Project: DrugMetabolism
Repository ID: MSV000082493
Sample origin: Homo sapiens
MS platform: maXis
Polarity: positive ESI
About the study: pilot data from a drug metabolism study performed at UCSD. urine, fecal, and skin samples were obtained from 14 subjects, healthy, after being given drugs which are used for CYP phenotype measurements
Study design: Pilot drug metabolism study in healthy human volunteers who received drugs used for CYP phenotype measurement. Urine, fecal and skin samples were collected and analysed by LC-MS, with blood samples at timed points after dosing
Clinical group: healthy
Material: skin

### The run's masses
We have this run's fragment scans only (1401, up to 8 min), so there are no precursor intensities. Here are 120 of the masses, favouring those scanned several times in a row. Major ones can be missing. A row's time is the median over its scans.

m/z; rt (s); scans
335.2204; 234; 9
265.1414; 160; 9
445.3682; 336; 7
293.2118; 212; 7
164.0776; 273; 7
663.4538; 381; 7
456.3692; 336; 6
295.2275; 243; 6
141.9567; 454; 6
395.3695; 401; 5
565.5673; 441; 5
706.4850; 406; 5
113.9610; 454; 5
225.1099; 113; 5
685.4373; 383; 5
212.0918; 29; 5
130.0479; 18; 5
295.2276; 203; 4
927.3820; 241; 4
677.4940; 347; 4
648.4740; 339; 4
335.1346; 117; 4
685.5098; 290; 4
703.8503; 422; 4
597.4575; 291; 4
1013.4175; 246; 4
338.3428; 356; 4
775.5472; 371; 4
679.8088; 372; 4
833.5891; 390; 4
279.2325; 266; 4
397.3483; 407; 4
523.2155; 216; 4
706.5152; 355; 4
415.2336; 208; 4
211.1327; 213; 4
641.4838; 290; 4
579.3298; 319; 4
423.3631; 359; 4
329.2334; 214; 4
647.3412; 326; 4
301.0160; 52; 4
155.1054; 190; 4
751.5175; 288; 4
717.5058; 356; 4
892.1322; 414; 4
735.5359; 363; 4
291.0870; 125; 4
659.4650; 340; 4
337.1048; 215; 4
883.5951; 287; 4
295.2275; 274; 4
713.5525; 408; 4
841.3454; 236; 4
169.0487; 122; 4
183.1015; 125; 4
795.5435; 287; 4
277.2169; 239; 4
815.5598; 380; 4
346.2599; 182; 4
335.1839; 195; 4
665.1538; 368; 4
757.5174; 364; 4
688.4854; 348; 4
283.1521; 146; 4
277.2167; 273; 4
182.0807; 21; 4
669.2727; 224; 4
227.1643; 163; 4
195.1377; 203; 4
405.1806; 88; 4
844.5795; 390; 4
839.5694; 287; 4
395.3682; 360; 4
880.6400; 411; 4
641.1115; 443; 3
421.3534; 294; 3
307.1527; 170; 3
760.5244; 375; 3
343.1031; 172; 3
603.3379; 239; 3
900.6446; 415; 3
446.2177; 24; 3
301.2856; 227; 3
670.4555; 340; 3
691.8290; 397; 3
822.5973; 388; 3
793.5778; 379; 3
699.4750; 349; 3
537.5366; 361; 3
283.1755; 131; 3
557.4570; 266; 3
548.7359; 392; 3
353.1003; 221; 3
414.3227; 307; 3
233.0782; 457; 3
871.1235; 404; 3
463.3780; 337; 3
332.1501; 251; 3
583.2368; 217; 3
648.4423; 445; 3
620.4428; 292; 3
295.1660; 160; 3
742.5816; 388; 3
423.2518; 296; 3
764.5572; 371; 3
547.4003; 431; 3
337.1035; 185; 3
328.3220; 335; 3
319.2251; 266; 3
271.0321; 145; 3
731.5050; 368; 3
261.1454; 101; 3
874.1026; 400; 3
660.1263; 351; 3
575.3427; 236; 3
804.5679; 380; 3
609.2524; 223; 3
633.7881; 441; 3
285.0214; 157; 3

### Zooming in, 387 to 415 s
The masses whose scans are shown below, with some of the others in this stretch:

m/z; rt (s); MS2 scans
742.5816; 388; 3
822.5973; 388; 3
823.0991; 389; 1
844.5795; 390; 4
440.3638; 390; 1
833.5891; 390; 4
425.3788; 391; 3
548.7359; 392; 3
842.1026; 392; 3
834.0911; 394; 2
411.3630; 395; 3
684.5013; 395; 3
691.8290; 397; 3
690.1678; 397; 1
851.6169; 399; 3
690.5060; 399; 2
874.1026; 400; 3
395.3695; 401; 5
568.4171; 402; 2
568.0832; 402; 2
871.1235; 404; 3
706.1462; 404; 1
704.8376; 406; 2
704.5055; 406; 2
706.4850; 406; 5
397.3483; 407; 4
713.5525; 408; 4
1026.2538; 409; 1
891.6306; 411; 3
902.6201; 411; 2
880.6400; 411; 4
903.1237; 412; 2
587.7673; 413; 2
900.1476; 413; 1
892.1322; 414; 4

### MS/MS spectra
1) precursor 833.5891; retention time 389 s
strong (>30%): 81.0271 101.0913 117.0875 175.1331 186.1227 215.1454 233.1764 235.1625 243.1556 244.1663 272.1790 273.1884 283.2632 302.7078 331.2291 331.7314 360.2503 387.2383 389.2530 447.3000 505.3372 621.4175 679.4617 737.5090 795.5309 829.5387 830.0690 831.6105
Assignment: Best ion formula, uncertain: C48H83NO8P+. The selected precursor is its M+1 isotope peak.

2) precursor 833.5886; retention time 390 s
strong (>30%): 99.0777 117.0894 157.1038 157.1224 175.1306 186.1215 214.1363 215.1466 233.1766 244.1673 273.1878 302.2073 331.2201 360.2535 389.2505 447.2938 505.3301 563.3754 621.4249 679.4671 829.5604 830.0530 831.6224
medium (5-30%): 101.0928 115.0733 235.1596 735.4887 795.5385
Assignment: Best ion formula, uncertain: C48H83NO8P+. The selected precursor is its M+1 isotope peak.

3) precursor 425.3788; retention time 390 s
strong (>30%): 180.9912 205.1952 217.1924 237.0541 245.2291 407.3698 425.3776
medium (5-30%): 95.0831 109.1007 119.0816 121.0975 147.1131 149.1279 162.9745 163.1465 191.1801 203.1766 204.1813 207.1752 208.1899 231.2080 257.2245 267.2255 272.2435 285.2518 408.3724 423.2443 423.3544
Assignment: Fragment formulas: 407.3698 C30H47+, 217.1924 C16H25+, 205.1952 C15H25+, 203.1766 C15H23+, 163.1465 C12H19+, 109.1007 C8H13+. The ion is C30H49O+.

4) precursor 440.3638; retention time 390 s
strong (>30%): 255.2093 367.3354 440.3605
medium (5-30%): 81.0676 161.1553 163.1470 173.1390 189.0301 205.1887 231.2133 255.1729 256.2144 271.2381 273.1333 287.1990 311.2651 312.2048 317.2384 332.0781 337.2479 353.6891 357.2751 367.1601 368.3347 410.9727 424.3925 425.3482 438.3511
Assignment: Ranked ion formulas (unconfirmed): C28H46N3O+ 0.10.

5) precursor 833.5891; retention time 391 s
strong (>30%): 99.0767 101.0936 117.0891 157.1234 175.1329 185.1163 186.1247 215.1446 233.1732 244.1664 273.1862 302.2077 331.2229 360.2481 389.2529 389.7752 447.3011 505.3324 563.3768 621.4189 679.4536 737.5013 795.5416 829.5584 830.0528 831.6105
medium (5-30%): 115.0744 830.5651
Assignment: Tentatively the lipid PC 40:7 (C48H82NO8P, [M+H]+). The selected precursor is its M+1 isotope peak.

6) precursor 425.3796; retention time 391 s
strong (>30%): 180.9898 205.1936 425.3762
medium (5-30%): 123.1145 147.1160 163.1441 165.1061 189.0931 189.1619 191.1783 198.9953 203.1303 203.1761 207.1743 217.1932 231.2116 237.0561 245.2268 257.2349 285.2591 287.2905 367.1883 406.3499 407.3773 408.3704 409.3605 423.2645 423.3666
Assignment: The ion is C30H49O+. This scan alone may not settle the call.

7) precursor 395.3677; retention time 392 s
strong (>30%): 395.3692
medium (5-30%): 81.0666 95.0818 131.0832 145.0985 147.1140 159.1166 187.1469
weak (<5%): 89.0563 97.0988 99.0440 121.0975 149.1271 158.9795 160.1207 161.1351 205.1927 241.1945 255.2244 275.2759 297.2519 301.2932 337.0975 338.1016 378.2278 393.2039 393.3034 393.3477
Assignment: Best ion formula, uncertain: C29H47+.

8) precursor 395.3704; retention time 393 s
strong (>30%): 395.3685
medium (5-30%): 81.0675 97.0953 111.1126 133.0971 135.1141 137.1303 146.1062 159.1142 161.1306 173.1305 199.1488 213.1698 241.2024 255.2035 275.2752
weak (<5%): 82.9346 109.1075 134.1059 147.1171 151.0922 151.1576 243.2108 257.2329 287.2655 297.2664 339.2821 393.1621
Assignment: Best ion formula, uncertain: C29H47+. This scan alone may not settle the call.

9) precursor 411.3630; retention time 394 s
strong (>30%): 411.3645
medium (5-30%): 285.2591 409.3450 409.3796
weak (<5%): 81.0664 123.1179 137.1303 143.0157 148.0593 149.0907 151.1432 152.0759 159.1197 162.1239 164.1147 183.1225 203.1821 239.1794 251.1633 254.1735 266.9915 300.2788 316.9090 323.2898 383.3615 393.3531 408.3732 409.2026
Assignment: Best ion formula, uncertain: C29H47O+. This scan alone may not settle the call.

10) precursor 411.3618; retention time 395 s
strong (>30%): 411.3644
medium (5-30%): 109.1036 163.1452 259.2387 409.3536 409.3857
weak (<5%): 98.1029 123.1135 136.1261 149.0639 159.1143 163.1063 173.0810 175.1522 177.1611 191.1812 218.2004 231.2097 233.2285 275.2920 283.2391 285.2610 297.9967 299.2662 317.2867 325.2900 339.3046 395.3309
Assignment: Best ion formula, uncertain: C29H47O+. This scan alone may not settle the call.

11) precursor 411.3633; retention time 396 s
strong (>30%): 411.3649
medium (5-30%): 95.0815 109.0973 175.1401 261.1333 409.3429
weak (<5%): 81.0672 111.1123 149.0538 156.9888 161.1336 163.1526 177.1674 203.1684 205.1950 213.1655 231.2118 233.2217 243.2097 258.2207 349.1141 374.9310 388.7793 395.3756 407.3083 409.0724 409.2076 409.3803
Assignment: Best ion formula, uncertain: C29H47O+. This scan alone may not settle the call.

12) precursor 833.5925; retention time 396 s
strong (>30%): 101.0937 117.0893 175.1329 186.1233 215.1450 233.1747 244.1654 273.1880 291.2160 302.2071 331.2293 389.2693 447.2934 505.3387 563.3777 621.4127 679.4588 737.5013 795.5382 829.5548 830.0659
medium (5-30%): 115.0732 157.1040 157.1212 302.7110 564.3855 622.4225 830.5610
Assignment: Best ion formula, uncertain: C48H83NO8P+. The selected precursor is its M+1 isotope peak.

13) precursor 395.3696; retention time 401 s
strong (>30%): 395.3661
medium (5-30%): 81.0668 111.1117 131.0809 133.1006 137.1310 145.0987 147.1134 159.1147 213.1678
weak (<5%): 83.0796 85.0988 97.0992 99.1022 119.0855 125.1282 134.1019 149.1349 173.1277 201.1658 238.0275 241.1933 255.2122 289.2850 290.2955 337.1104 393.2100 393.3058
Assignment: Best ion formula, uncertain: C29H47+. This scan alone may not settle the call.

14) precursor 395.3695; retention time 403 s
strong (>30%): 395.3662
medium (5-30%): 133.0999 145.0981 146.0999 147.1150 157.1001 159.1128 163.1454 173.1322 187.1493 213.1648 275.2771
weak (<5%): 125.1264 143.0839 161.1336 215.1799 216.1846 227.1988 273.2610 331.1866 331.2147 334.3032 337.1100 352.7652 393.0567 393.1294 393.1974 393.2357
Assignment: Best ion formula, uncertain: C29H47+. This scan alone may not settle the call.

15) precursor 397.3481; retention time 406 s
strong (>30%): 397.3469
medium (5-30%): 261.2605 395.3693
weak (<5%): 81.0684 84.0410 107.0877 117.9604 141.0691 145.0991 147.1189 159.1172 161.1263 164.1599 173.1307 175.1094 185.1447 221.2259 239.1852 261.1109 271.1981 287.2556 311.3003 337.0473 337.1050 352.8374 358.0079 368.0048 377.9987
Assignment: Best ion formula, uncertain: C28H45O+. This scan alone may not settle the call.

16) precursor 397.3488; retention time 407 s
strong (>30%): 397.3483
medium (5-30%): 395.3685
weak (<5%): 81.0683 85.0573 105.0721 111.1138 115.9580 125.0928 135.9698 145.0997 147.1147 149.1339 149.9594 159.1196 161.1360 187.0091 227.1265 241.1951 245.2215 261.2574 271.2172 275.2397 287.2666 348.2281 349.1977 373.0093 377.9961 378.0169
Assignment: The ion is C28H45O+. This scan alone may not settle the call.

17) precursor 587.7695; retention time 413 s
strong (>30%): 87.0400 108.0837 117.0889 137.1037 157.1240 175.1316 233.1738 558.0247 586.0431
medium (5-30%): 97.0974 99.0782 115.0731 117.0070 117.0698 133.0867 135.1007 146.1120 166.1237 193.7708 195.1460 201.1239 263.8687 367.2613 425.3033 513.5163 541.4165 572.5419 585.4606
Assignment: Low-mass fragments fit 135.1007 C6H15O3+, 117.0698 C9H9+.

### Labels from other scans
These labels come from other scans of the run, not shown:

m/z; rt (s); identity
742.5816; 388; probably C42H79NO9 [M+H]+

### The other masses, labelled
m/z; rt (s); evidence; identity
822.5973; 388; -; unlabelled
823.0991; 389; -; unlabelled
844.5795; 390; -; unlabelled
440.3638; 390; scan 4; unlabelled
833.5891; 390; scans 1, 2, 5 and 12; perhaps an isotope peak of C48H83NO8P+
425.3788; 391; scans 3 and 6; probably C30H49O+
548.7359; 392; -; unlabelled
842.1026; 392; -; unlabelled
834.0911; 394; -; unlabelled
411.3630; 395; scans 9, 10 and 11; tentatively C29H47O+
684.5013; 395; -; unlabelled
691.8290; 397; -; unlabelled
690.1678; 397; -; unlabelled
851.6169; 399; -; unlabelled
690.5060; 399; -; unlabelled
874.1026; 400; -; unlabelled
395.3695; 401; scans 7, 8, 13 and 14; tentatively C29H47+
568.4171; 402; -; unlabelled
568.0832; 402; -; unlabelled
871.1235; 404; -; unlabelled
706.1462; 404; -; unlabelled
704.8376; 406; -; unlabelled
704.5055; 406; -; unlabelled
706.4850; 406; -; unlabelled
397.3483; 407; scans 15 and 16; tentatively C28H45O+
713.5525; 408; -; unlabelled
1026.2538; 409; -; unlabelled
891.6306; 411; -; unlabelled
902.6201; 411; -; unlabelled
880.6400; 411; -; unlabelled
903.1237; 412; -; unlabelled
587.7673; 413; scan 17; unlabelled
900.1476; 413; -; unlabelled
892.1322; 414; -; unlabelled